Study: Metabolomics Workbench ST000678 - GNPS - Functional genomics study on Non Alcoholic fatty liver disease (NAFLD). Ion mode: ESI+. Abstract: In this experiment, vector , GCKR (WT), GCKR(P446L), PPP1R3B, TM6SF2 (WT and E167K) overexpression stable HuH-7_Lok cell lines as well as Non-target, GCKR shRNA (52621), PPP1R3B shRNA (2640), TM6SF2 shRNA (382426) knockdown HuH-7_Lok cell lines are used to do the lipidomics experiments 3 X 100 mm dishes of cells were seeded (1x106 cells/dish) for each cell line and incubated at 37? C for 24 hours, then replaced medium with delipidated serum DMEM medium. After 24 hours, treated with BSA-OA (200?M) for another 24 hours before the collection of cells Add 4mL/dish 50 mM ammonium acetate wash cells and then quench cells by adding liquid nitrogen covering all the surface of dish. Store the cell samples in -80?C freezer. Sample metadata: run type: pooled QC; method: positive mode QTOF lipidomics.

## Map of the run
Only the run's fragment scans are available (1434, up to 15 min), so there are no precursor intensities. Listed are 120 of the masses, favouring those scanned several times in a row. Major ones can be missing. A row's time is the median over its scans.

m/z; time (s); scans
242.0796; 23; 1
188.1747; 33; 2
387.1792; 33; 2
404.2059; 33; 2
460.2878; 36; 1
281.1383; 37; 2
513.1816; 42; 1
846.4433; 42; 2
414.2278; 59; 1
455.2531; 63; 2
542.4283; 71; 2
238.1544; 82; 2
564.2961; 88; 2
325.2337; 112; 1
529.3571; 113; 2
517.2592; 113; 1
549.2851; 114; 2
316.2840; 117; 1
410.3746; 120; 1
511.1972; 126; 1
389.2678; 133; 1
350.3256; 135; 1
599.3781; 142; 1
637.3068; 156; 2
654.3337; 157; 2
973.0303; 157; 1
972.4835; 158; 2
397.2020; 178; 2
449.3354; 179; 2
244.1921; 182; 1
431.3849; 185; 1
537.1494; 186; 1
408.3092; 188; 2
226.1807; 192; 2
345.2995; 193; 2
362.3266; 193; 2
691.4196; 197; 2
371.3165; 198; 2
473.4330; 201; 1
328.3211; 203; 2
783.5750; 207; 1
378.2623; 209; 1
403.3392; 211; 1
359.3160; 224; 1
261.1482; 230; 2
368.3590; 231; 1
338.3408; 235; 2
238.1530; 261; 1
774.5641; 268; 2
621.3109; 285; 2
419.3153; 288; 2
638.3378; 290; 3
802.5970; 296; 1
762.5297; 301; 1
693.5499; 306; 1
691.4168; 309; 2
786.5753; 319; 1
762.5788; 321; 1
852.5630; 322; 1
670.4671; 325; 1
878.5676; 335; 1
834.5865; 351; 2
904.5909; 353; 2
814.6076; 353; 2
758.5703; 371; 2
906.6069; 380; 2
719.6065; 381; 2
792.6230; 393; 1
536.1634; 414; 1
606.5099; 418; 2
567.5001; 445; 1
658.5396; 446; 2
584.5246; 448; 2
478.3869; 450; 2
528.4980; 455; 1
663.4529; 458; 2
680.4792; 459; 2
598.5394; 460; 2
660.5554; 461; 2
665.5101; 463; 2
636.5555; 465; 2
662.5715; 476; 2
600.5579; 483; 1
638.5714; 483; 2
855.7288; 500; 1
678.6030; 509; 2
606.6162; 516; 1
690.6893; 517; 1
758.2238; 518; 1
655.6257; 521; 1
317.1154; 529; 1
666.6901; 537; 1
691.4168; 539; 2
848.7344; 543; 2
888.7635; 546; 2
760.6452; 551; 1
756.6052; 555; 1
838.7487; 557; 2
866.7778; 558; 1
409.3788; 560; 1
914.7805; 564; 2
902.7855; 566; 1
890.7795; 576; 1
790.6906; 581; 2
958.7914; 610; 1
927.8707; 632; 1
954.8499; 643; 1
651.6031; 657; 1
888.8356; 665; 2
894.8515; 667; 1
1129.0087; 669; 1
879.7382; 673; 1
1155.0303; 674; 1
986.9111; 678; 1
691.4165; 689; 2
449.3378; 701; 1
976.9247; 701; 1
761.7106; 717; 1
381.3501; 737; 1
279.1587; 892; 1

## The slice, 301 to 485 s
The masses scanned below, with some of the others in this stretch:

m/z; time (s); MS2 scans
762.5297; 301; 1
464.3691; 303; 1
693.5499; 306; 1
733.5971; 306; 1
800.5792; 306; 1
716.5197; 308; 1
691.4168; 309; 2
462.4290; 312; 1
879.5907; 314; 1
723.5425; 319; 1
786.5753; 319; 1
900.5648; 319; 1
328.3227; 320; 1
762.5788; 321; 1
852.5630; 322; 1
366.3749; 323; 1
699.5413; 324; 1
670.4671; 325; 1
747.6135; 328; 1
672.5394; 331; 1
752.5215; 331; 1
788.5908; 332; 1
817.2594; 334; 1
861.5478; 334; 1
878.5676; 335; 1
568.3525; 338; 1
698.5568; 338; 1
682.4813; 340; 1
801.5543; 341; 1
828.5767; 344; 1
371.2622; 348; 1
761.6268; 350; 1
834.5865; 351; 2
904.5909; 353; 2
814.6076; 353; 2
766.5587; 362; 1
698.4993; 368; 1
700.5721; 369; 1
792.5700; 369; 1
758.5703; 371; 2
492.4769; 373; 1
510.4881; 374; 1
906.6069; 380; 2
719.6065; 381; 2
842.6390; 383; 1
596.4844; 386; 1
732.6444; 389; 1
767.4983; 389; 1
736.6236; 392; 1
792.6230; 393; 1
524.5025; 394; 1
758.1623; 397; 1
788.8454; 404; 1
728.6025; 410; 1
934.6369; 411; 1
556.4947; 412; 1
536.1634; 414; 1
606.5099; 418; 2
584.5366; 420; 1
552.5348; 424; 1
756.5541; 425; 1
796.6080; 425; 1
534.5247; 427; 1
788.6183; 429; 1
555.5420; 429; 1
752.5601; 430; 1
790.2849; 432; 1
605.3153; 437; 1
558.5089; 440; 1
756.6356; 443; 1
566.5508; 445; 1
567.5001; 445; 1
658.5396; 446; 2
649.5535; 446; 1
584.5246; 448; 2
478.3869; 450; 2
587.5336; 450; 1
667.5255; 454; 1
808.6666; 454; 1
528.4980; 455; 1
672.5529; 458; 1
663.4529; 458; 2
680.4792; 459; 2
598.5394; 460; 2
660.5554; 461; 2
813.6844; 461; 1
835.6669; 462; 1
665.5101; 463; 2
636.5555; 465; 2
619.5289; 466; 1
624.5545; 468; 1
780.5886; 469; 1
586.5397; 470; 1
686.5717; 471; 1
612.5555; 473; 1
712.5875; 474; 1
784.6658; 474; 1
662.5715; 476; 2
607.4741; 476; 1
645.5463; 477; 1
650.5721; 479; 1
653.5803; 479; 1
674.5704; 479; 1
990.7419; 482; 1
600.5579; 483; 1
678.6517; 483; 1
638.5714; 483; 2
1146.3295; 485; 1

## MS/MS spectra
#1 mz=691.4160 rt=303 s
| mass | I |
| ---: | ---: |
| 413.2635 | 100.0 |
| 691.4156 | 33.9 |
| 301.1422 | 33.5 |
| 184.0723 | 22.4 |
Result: Likely formula C40H60O8 ([M+Na]+, ion C40H60NaO8+). Confidence 0.75.
Peaks: 691.4156 = precursor | 413.2635 = C24H38NaO4+

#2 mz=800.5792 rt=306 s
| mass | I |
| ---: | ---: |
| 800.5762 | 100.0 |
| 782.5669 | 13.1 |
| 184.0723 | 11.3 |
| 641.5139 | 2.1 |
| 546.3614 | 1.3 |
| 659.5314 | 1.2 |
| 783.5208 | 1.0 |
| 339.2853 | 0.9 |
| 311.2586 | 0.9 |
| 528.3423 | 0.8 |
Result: A weak lead: PC 36:3;O, C44H82NO9P, [M+H]+. Confidence 0.57.
Peaks: 800.5762 = precursor | 782.5669 = C44H81NO8P+ (loss of H2O) | 528.3423 = C28H51NO6P+ | 311.2586 = C19H35O3+ | 184.0723 = C5H15NO4P+

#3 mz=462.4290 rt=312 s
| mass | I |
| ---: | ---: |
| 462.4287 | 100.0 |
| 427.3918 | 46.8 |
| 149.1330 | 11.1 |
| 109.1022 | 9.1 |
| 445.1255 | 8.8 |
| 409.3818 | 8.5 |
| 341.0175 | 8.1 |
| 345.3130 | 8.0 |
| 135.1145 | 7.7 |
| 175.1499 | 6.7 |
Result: Mass differences fit H2O + NH3 to 427.3918. Low-mass fragments fit 149.1330 C11H17+. Tentative formulas, best first: C30H56NO2+ 0.44. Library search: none.

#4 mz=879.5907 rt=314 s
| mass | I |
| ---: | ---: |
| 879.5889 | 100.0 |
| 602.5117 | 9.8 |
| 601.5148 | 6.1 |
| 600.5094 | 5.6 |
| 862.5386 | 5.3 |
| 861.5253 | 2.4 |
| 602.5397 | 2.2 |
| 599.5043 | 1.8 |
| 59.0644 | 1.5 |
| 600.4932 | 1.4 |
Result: Best ion formula, uncertain: C48H84N2O10P+. Another ion of the same compound would help confirm this. Confidence 0.79.
Peaks: 879.5889 = precursor | 602.5117 = C38H68NO4+ | 601.5148 = C34H69N2O6+ | 600.5094 = C35H71NO4P+

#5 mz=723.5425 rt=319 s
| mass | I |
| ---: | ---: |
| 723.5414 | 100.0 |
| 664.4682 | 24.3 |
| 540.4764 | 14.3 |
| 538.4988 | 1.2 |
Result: Probably SM 34:2;O2, C39H77N2O6P, as [M+Na]+. Confidence 0.72.
Peaks: 723.5414 = precursor | 664.4682 = C36H68NNaO6P+ (loss of C3H9N) | 538.4988 = C37H64NO+

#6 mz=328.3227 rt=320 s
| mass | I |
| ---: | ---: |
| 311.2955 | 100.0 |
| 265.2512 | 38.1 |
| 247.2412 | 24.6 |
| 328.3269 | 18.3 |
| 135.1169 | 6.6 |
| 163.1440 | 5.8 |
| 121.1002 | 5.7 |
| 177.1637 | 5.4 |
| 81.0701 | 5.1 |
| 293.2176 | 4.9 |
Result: Probably FA 18:1 ethyl ester, C20H38O2, as [M+NH4]+. Confidence 0.72.
Peaks: 311.2955 = C20H39O2+ (loss of NH3) | 265.2512 = C18H33O+ | 247.2412 = C18H31+ | 177.1637 = C13H21+ | 135.1169 = C10H15+ | 121.1002 = C9H13+ | 81.0701 = C6H9+

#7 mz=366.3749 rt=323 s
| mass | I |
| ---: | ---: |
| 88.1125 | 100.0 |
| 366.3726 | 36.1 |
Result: [M+H]+ of C24H47NO; a weak lead is N-pentylnonadec-9-enamide, CCCCCCCCCC=CCCCCCCCC(=O)NCCCCC or something close to it. Confidence 0.51.
Chance of each structure for C24H47NO [M+H]+: N-pentylnonadec-9-enamide, CCCCCCCCCC=CCCCCCCCC(=O)NCCCCC, p=0.16 | something else, p=0.84
Peaks: 366.3726 = precursor | 88.1125 = C5H14N+

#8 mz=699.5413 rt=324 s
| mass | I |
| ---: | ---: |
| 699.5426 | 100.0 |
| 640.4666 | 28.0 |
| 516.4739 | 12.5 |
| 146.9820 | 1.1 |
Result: Likely formula C37H77N2O6P ([M+Na]+, ion C37H77N2NaO6P+). Confidence 0.96.
Peaks: 699.5426 = precursor | 640.4666 = C34H68NNaO6P+ (loss of C3H9N) | 516.4739 = C32H63NNaO2+ | 146.9820 = C2H5NaO4P+

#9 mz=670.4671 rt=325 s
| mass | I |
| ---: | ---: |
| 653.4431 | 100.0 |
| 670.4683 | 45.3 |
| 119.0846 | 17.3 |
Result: Likely formula C40H60O7 ([M+NH4]+, ion C40H64NO7+). Confidence 0.79.
Peaks: 670.4683 = precursor | 653.4431 = C40H61O7+ (loss of NH3) | 119.0846 = C9H11+

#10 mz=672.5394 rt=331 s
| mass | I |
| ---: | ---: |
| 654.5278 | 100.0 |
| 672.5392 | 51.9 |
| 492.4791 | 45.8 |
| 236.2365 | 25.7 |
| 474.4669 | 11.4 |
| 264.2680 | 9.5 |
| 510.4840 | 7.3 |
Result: Probably HexCer 32:1;O2, C38H73NO8, as [M+H]+. Confidence 0.78.
Peaks: 672.5392 = precursor | 654.5278 = C38H72NO7+ (loss of H2O) | 492.4791 = C32H62NO2+ | 474.4669 = C32H60NO+ | 264.2680 = C18H34N+ | 236.2365 = C16H30N+

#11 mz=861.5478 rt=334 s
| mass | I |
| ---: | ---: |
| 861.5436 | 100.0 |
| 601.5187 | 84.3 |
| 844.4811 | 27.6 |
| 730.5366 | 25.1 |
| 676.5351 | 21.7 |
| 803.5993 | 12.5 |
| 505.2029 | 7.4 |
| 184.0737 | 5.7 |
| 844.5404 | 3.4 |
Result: Likely formula C45H81O13P ([M+H]+, ion C45H82O13P+). Confidence 0.70.
Peaks: 861.5436 = precursor | 601.5187 = C39H69O4+ | 505.2029 = C19H38O13P+

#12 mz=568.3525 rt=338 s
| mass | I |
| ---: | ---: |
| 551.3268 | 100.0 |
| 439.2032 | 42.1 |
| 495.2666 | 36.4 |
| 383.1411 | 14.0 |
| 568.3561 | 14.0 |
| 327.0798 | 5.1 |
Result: Likely formula C34H47O4P ([M+NH4]+, ion C34H51NO4P+). Confidence 0.90.
Chance of each structure for C34H47O4P [M+NH4]+: bis(2,4-ditert-butylphenyl) phenyl phosphate, CC(C)(C)c1ccc(OP(=O)(Oc2ccccc2)Oc2ccc(C(C)(C)C)cc2C(C)(C)C)c(C(C)(C)C)c1, p=0.22 | CC(C)(C)c1ccc(OP(=O)(Oc2ccc(C(C)(C)C)cc2)Oc2ccc(C(C)(C)C)cc2C(C)(C)C)cc1 (in silico), p=0.12 | something else, p=0.66
Peaks: 568.3561 = precursor | 551.3268 = C34H48O4P+ (loss of NH3) | 495.2666 = C30H40O4P+ (loss of C4H11N) | 439.2032 = C26H32O4P+ | 383.1411 = C22H24O4P+

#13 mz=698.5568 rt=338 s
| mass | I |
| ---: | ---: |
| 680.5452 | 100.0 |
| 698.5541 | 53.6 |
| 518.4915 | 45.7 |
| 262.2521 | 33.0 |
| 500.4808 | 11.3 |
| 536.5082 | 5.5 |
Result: A weak lead: HexCer 34:2;O2, C40H75NO8, [M+H]+. Confidence 0.52.
Peaks: 698.5541 = precursor | 680.5452 = C40H74NO7+ (loss of H2O) | 518.4915 = C34H64NO2+ | 500.4808 = C34H62NO+ | 262.2521 = C18H32N+

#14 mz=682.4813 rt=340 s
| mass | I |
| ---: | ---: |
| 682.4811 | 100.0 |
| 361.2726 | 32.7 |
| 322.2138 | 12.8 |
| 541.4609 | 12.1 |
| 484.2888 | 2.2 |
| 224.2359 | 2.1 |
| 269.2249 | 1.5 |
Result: Best ion formula, uncertain: C38H69NO7P+.
Peaks: 682.4811 = precursor | 541.4609 = C36H61O3+ | 361.2726 = C23H37O3+ | 322.2138 = C15H33NO4P+ | 269.2249 = C20H29+ | 224.2359 = C15H30N+

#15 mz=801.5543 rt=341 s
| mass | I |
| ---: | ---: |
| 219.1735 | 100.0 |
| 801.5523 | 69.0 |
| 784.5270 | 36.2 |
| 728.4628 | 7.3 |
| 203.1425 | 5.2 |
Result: [M+NH4]+ of C48H69N3O6; best candidate, uncertain: Irganox 3114, CC(C)(C)c1cc(Cn2c(=O)n(Cc3cc(C(C)(C)C)c(O)c(C(C)(C)C)c3)c(=O)n(Cc3cc(C(C)(C)C)c(O)c(C(C)(C)C)c3)c2=O)cc(C(C)(C)C)c1O. Confidence 0.66. Class: Benzene and substituted derivatives.
Chance of each structure for C48H69N3O6 [M+NH4]+: Irganox 3114, CC(C)(C)c1cc(Cn2c(=O)n(Cc3cc(C(C)(C)C)c(O)c(C(C)(C)C)c3)c(=O)n(Cc3cc(C(C)(C)C)c(O)c(C(C)(C)C)c3)c2=O)cc(C(C)(C)C)c1O, p=0.66 | something else, p=0.34
Peaks: 801.5523 = precursor | 784.5270 = C48H70N3O6+ (loss of NH3) | 728.4628 = C44H62N3O6+ (loss of C4H11N) | 219.1735 = C15H23O+ | 203.1425 = C14H19O+

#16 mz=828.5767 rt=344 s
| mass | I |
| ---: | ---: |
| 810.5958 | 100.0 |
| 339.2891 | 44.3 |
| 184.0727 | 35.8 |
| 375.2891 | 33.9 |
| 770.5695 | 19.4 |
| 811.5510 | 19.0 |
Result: Best ion formula, uncertain: C45H83NO10P+. Confidence 0.61.
Peaks: 811.5510 = C45H80O10P+ (loss of NH3) | 770.5695 = C43H81NO8P+ (loss of C2H2O2) | 375.2891 = C24H39O3+ | 339.2891 = C21H39O3+ | 184.0727 = C5H15NO4P+

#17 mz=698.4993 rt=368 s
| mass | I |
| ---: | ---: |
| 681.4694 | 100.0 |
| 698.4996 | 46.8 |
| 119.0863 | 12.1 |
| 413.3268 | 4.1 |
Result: Best ion formula, uncertain: C42H68NO7+. Confidence 0.58.
Chance of each structure for C42H64O7 [M+NH4]+: CCCCCCCCCCCCCCCCCC(=O)OCC(O)C1OC(c2ccc(C)c(C)c2)OC2COC(c3ccc(C)c(C)c3)OC21, p=0.14 | something else, p=0.86
Peaks: 698.4996 = precursor | 681.4694 = C42H65O7+ (loss of NH3) | 413.3268 = C24H45O5+ | 119.0863 = C9H11+

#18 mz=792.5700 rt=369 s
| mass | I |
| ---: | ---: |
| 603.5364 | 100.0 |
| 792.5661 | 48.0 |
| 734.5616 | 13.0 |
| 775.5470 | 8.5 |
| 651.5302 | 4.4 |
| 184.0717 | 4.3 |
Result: Best ion formula, uncertain: C42H83NO10P+.
Peaks: 792.5661 = precursor | 775.5470 = C42H80O10P+ (loss of NH3) | 651.5302 = C36H76O7P+ | 603.5364 = C39H71O4+

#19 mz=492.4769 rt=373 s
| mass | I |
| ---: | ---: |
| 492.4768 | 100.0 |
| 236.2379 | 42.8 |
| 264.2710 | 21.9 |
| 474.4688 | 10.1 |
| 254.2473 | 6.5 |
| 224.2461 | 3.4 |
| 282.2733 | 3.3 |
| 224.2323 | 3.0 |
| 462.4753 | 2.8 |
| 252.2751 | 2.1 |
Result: A weak lead: Cer 32:1;O2, C32H63NO3, [M+H-H2O]+. Another ion of the same compound would help confirm this. Confidence 0.57.
Peaks: 492.4768 = precursor | 474.4688 = C32H60NO+ (loss of H2O) | 254.2473 = C16H32NO+ | 236.2379 = C16H30N+

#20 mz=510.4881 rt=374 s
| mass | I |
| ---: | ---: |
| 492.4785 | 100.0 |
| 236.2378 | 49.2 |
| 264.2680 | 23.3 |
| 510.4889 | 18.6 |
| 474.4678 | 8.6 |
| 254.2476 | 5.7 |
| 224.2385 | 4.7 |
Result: Appears at about the same time as scan 19, and the two masses fit one molecule, C32H63NO3, as [M+H-H2O]+ there and [M+H]+ here. A weak lead: Cer 32:1;O2, C32H63NO3, [M+H]+. Confidence 0.65.
Peaks: 510.4889 = precursor | 492.4785 = C32H62NO2+ (loss of H2O) | 474.4678 = C32H60NO+ (loss of 2 H2O) | 264.2680 = C18H34N+ | 254.2476 = C16H32NO+ | 236.2378 = C16H30N+

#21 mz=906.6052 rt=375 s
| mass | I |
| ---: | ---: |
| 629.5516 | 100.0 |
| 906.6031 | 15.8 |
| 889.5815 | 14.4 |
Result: A weak lead: PI 38:3, C47H85O13P, [M+NH4]+. Confidence 0.50.
Peaks: 906.6031 = precursor | 889.5815 = C47H86O13P+ (loss of NH3) | 629.5516 = C41H73O4+

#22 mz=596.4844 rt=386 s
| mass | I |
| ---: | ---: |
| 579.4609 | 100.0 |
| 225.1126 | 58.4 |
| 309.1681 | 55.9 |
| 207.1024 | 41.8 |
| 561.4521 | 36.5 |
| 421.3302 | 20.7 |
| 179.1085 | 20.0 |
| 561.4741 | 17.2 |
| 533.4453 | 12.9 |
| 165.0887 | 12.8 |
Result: Best ion formula, uncertain: C35H66NO6+. Confidence 0.66.
Peaks: 579.4609 = C35H63O6+ (loss of NH3) | 561.4741 = C35H63NO4+• | 561.4521 = C35H61O5+ (loss of H2O + NH3) | 533.4453 = C33H59NO4+• | 421.3302 = C26H45O4+ | 309.1681 = C17H25O5+ | 225.1126 = C12H17O4+ | 207.1024 = C12H15O3+

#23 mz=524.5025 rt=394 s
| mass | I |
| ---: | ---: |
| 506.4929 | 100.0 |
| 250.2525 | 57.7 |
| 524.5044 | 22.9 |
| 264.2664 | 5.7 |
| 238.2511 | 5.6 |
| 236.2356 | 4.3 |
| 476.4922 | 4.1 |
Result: A weak lead: Cer 33:1;O2, C33H65NO3, [M+H]+. Confidence 0.52.
Peaks: 524.5044 = precursor | 506.4929 = C33H64NO2+ (loss of H2O) | 250.2525 = C17H32N+

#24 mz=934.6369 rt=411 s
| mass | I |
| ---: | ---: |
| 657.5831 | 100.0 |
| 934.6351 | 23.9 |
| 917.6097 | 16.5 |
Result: Best ion formula, uncertain: C49H93NO13P+. Confidence 0.72. Class: Glycerophospholipids.
Peaks: 934.6351 = precursor | 917.6097 = C49H90O13P+ (loss of NH3)

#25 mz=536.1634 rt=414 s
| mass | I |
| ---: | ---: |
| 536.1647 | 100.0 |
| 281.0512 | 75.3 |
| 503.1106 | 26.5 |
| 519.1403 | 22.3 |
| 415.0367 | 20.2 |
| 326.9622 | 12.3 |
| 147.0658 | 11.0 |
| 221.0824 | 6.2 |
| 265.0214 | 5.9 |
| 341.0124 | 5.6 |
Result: Likely siloxane background ion. Confidence 0.95.

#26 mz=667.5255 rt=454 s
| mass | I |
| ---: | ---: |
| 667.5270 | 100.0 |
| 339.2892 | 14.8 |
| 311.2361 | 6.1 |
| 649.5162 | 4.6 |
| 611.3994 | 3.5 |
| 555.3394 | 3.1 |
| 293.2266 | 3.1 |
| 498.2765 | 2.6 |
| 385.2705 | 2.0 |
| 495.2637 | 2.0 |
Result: Mass differences fit H2O to 649.5162. Tentative formulas, best first: C38H71N2O7+ 0.66. The first would be C38H70N2O7 as [M+H]+. If C38H71N2O7+: assigned product ions: 649.5162 C38H69N2O6+, 385.2705 C20H37N2O5+, 339.2892 C21H39O3+, 311.2361 C22H31O+, 293.2266 C22H29+. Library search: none.

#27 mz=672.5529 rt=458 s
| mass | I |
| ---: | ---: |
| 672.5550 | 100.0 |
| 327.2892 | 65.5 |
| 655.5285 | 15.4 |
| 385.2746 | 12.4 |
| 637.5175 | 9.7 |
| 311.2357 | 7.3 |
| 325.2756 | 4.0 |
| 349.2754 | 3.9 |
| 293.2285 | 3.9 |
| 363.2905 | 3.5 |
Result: Fragments are those of a diacylglycerol. Mass fits DG 17:0_22:6, C42H70O5, as [M+NH4]+.
Peaks: 672.5550 = precursor | 655.5285 = C42H71O5+ (loss of NH3) | 637.5175 = C42H69O4+ (loss of H2O + NH3) | 385.2746 = C25H37O3+ | 363.2905 = C23H39O3+ | 327.2892 = C20H39O3+ | 311.2357 = C22H31O+

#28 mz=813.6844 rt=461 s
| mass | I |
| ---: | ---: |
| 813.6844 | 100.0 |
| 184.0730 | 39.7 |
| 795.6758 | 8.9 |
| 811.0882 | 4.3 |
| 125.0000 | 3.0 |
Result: sphingomyelin; SM 42:2;O2; C47H93N2O6P; [M+H]+.
Peaks: 813.6844 = precursor | 795.6758 = C47H92N2O5P+ (loss of H2O) | 184.0730 = C5H15NO4P+ | 125.0000 = C2H6O4P+

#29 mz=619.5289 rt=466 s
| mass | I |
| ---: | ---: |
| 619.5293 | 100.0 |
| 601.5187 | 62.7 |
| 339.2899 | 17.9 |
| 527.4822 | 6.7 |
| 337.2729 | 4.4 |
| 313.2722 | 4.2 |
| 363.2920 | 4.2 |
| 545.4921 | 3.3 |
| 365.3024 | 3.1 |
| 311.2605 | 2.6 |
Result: Likely formula C39H70O5 ([M+H]+, ion C39H71O5+). Confidence 0.99. Class: Glycerolipids.
Peaks: 619.5293 = precursor | 601.5187 = C39H69O4+ (loss of H2O) | 545.4921 = C36H65O3+ (loss of C3H6O2) | 527.4822 = C36H63O2+ (loss of C3H8O3) | 339.2899 = C21H39O3+ | 337.2729 = C21H37O3+ | 313.2722 = C19H37O3+

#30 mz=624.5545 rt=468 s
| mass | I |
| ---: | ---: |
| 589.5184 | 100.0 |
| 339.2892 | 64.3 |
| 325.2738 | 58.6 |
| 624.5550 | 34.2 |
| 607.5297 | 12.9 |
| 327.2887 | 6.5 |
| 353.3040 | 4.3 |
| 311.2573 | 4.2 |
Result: diacylglycerol; DG 17:1_18:1; C38H70O5; [M+NH4]+.
Peaks: 624.5550 = precursor | 607.5297 = C38H71O5+ (loss of NH3) | 589.5184 = C38H69O4+ (loss of H2O + NH3) | 353.3040 = C22H41O3+ | 339.2892 = C21H39O3+ | 327.2887 = C20H39O3+ | 325.2738 = C20H37O3+ | 311.2573 = C19H35O3+

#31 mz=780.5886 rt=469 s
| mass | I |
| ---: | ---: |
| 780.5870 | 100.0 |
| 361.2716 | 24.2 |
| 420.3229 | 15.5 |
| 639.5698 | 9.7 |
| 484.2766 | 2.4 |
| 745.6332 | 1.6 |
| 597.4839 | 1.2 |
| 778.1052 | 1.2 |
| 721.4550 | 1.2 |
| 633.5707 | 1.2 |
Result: Likely formula C45H82NO7P ([M+H]+, ion C45H83NO7P+). Confidence 0.98. Class: Glycerophospholipids.
Peaks: 780.5870 = precursor | 639.5698 = C43H75O3+ | 420.3229 = C22H47NO4P+ | 361.2716 = C23H37O3+

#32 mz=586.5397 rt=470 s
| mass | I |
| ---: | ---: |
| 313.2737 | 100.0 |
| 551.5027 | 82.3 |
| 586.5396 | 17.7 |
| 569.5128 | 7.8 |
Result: [M+NH4]+ of DG 16:0_16:0, C35H68O5 (rule-based lipid annotation).
Peaks: 586.5396 = precursor | 569.5128 = C35H69O5+ (loss of NH3) | 551.5027 = C35H67O4+ (loss of H2O + NH3) | 313.2737 = C19H37O3+

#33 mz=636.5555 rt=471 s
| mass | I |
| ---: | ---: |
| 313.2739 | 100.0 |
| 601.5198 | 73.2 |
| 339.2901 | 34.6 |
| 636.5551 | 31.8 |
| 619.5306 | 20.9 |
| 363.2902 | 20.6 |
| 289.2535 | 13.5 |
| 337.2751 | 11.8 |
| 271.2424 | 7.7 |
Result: Elutes with scan 29, and together they fit one molecule, C39H70O5, as [M+H]+ there and [M+NH4]+ here. diacylglycerol; DG 36:3; C39H70O5; [M+NH4]+.
Peaks: 636.5551 = precursor | 619.5306 = C39H71O5+ (loss of NH3) | 601.5198 = C39H69O4+ (loss of H2O + NH3) | 363.2902 = C23H39O3+ | 339.2901 = C21H39O3+ | 337.2751 = C21H37O3+ | 313.2739 = C19H37O3+ | 289.2535 = C20H33O+ | 271.2424 = C20H31+

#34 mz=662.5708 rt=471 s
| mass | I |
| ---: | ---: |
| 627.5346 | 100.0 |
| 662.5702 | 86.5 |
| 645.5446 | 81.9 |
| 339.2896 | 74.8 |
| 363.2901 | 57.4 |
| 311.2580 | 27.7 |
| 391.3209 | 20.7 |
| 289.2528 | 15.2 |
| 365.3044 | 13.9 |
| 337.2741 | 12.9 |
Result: Level 3: DG 38:4 | C41H72O5 | [M+NH4]+.
Peaks: 662.5702 = precursor | 645.5446 = C41H73O5+ (loss of NH3) | 627.5346 = C41H71O4+ (loss of H2O + NH3) | 391.3209 = C25H43O3+ | 365.3044 = C23H41O3+ | 363.2901 = C23H39O3+ | 339.2896 = C21H39O3+ | 337.2741 = C21H37O3+ | 311.2580 = C19H35O3+ | 289.2528 = C20H33O+

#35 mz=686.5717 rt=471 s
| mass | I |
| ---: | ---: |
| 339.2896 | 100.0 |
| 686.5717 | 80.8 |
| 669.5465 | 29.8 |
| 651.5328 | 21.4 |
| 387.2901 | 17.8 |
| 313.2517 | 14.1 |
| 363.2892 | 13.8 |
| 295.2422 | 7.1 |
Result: diacylglycerol; DG 40:6; C43H72O5; [M+NH4]+.
Peaks: 686.5717 = precursor | 669.5465 = C43H73O5+ (loss of NH3) | 651.5328 = C43H71O4+ (loss of H2O + NH3) | 387.2901 = C25H39O3+ | 363.2892 = C23H39O3+ | 339.2896 = C21H39O3+ | 313.2517 = C22H33O+ | 295.2422 = C22H31+

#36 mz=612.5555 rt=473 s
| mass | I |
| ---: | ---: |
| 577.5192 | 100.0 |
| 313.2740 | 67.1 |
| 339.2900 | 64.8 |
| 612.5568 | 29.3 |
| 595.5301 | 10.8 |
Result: The fragments point to diacylglycerol: DG 16:0_18:1, C37H70O5, [M+NH4]+.
Peaks: 612.5568 = precursor | 595.5301 = C37H71O5+ (loss of NH3) | 577.5192 = C37H69O4+ (loss of H2O + NH3) | 339.2900 = C21H39O3+ | 313.2740 = C19H37O3+

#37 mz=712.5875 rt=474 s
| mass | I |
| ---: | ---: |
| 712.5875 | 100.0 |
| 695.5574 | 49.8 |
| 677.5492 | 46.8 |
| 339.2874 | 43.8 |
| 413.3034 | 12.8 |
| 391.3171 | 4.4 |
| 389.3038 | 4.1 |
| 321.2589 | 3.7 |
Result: [M+NH4]+ of DG 18:1_24:6, C45H74O5 (rule-based lipid annotation).
Peaks: 712.5875 = precursor | 695.5574 = C45H75O5+ (loss of NH3) | 677.5492 = C45H73O4+ (loss of H2O + NH3) | 413.3034 = C27H41O3+ | 389.3038 = C25H41O3+ | 339.2874 = C21H39O3+ | 321.2589 = C24H33+

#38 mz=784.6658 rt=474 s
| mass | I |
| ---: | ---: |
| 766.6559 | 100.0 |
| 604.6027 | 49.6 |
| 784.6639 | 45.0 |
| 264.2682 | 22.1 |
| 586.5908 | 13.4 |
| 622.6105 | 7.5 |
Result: Likely formula C46H89NO8 ([M+H]+, ion C46H90NO8+). Confidence 1.00. Class: Sphingolipids.
Peaks: 784.6639 = precursor | 766.6559 = C46H88NO7+ (loss of H2O) | 622.6105 = C40H80NO3+ | 604.6027 = C40H78NO2+ | 586.5908 = C40H76NO+ | 264.2682 = C18H34N+

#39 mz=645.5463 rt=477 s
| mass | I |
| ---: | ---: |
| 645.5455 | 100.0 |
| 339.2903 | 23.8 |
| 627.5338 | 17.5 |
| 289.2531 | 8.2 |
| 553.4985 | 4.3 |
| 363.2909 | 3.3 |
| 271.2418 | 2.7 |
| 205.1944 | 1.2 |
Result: Elutes with scan 34, and the two masses fit one molecule, C41H72O5, as [M+NH4]+ there and [M+H]+ here. That would make the ion C41H73O5+.
Peaks: 645.5455 = precursor | 627.5338 = C41H71O4+ (loss of H2O) | 553.4985 = C38H65O2+ (loss of C3H8O3) | 363.2909 = C23H39O3+ | 339.2903 = C21H39O3+ | 289.2531 = C20H33O+ | 271.2418 = C20H31+ | 205.1944 = C15H25+

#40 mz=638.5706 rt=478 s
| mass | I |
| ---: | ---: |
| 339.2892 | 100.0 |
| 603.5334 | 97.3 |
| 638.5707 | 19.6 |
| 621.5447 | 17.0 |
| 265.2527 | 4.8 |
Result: diacylglycerol; DG 18:1_18:1; C39H72O5; [M+NH4]+.
Peaks: 638.5707 = precursor | 621.5447 = C39H73O5+ (loss of NH3) | 603.5334 = C39H71O4+ (loss of H2O + NH3) | 339.2892 = C21H39O3+ | 265.2527 = C18H33O+

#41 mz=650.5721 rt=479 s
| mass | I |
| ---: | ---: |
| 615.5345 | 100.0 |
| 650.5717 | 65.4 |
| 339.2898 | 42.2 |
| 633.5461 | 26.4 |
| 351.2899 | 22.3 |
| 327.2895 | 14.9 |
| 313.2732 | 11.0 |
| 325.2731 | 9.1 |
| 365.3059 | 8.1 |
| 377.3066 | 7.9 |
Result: [M+NH4]+ of DG 37:3, C40H72O5 (rule-based lipid annotation). Only the total of carbons and double bonds is known.
Peaks: 650.5717 = precursor | 633.5461 = C40H73O5+ (loss of NH3) | 615.5345 = C40H71O4+ (loss of H2O + NH3) | 377.3066 = C24H41O3+ | 365.3059 = C23H41O3+ | 351.2899 = C22H39O3+ | 339.2898 = C21H39O3+ | 327.2895 = C20H39O3+ | 325.2731 = C20H37O3+ | 313.2732 = C19H37O3+

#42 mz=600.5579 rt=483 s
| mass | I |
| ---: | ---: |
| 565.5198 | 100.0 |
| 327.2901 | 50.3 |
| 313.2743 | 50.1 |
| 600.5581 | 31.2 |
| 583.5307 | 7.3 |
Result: diacylglycerol; DG 16:0_17:0; C36H70O5; [M+NH4]+.
Peaks: 600.5581 = precursor | 583.5307 = C36H71O5+ (loss of NH3) | 565.5198 = C36H69O4+ (loss of H2O + NH3) | 327.2901 = C20H39O3+ | 313.2743 = C19H37O3+

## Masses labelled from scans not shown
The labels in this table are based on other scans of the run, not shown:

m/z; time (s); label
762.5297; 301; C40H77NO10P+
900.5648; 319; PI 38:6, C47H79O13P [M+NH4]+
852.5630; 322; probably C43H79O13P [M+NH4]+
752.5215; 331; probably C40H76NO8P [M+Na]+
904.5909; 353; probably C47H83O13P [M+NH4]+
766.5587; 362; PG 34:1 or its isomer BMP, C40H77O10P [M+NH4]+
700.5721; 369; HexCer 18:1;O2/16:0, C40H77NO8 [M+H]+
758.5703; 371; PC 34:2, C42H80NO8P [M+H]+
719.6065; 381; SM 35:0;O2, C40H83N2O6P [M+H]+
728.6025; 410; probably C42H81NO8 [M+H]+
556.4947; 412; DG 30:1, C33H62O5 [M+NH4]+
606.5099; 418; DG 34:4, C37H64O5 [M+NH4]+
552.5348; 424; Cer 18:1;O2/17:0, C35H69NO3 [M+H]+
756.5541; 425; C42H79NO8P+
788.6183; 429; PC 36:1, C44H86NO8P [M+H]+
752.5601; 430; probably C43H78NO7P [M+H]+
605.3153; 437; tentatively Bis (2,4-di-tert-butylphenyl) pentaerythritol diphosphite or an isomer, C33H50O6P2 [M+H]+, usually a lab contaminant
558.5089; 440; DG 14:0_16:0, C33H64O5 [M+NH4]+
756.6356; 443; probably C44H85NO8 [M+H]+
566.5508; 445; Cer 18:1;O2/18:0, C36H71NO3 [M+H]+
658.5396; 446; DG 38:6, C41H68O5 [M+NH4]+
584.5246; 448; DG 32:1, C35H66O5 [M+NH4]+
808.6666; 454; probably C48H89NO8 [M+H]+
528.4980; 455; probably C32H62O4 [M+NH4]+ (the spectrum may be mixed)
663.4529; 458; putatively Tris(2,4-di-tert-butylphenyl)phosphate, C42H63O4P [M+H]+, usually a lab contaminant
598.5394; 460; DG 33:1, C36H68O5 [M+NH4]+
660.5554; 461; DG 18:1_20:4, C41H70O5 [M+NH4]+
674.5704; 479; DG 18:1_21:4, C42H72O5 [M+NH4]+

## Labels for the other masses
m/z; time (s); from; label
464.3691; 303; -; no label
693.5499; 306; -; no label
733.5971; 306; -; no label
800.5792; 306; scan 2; tentatively PC 36:3;O, C44H82NO9P [M+H]+
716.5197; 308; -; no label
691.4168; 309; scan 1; probably C40H60O8 [M+Na]+
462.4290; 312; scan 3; no label
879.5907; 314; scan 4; tentatively C48H84N2O10P+
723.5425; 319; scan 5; likely SM 34:2;O2, C39H77N2O6P [M+Na]+
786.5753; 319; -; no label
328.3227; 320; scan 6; likely FA 18:1 ethyl ester, C20H38O2 [M+NH4]+
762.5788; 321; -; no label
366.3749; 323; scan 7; tentatively N-pentylnonadec-9-enamide or an isomer, C24H47NO [M+H]+
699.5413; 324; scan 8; probably C37H77N2O6P [M+Na]+
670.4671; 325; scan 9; probably C40H60O7 [M+NH4]+
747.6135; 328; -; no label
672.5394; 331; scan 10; likely HexCer 32:1;O2, C38H73NO8 [M+H]+
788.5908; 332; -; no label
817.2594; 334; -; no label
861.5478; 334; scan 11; probably C45H81O13P [M+H]+
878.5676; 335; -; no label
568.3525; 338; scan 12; probably C34H47O4P [M+NH4]+
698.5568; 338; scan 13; tentatively HexCer 34:2;O2, C40H75NO8 [M+H]+
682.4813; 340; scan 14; tentatively C38H69NO7P+
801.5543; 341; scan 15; tentatively Irganox 3114, C48H69N3O6 [M+NH4]+, usually a lab contaminant
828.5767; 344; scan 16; tentatively C45H83NO10P+
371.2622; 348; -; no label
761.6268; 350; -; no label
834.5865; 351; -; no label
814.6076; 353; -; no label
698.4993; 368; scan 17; tentatively C42H68NO7+
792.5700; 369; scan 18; tentatively C42H83NO10P+
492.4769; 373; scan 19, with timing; probably [M+H-H2O]+ of the molecule that gives 510.4881 (tentatively Cer 32:1;O2)
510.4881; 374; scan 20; tentatively Cer 32:1;O2, C32H63NO3 [M+H]+
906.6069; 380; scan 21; tentatively PI 38:3, C47H85O13P [M+NH4]+
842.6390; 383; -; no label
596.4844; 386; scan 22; tentatively C35H66NO6+
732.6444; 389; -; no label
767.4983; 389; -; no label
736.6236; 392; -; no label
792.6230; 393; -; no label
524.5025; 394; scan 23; tentatively Cer 33:1;O2, C33H65NO3 [M+H]+
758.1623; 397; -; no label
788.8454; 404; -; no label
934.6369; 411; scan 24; tentatively C49H93NO13P+
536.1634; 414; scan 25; probably a siloxane background ion
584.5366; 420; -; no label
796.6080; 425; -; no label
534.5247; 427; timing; probably [M+H-H2O]+ of the molecule that gives 552.5348 (Cer 18:1;O2/17:0)
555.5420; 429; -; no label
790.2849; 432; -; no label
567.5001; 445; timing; probably [M+H]+ of the molecule that gives 584.5246 (DG 32:1)
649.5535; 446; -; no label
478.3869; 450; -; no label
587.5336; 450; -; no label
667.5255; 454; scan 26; no label
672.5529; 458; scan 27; DG 17:0_22:6, C42H70O5 [M+NH4]+
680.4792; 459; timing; probably [M+NH4]+ of the molecule that gives 663.4529 (putatively Tris(2,4-di-tert-butylphenyl)phosphate), usually a lab contaminant
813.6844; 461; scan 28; SM 42:2;O2, C47H93N2O6P [M+H]+
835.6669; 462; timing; probably [M+Na]+ of the molecule that gives 813.6844 (SM 42:2;O2)
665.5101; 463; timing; probably [M+Na]+ of the molecule that gives 660.5554 (DG 18:1_20:4)
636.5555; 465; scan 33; DG 36:3, C39H70O5 [M+NH4]+
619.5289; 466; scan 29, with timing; probably [M+H]+ of the molecule that gives 636.5555 (DG 36:3)
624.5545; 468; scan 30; DG 17:1_18:1, C38H70O5 [M+NH4]+
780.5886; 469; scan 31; probably C45H82NO7P [M+H]+
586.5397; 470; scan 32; DG 16:0_16:0, C35H68O5 [M+NH4]+
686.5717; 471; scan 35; DG 40:6, C43H72O5 [M+NH4]+
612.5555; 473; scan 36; DG 16:0_18:1, C37H70O5 [M+NH4]+
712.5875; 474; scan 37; DG 18:1_24:6, C45H74O5 [M+NH4]+
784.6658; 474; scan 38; probably C46H89NO8 [M+H]+
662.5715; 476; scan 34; DG 38:4, C41H72O5 [M+NH4]+
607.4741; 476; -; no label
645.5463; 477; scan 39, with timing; probably [M+H]+ of the molecule that gives 662.5715 (DG 38:4)
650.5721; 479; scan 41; DG 37:3, C40H72O5 [M+NH4]+
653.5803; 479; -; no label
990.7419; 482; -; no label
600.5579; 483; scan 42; DG 16:0_17:0, C36H70O5 [M+NH4]+
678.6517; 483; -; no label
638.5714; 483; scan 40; DG 18:1_18:1, C39H72O5 [M+NH4]+
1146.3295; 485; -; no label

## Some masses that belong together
- At 374 s, 2 masses probably come from one molecule, tentatively Cer 32:1;O2 (C32H63NO3): 510.4881 [M+H]+ and 492.4769 [M+H-H2O]+.
- At 424 s, 2 masses probably come from one molecule, Cer 18:1;O2/17:0 (C35H69NO3): 552.5348 [M+H]+ and 534.5247 [M+H-H2O]+.
- At 448 s, 2 masses probably come from one molecule, DG 32:1 (C35H66O5): 584.5246 [M+NH4]+ and 567.5001 [M+H]+.
- At 458 s, 2 masses probably come from one molecule, putatively Tris(2,4-di-tert-butylphenyl)phosphate (C42H63O4P), usually a lab contaminant: 663.4529 [M+H]+ and 680.4792 [M+NH4]+.
- At 461 s, 2 masses probably come from one molecule, DG 18:1_20:4 (C41H70O5): 660.5554 [M+NH4]+ and 665.5101 [M+Na]+.
- At 461 s, 2 masses probably come from one molecule, SM 42:2;O2 (C47H93N2O6P): 813.6844 [M+H]+ and 835.6669 [M+Na]+.
- At 465 s, 2 masses probably come from one molecule, DG 36:3 (C39H70O5): 636.5555 [M+NH4]+ and 619.5289 [M+H]+.
- At 476 s, 2 masses probably come from one molecule, DG 38:4 (C41H72O5): 662.5715 [M+NH4]+ and 645.5463 [M+H]+.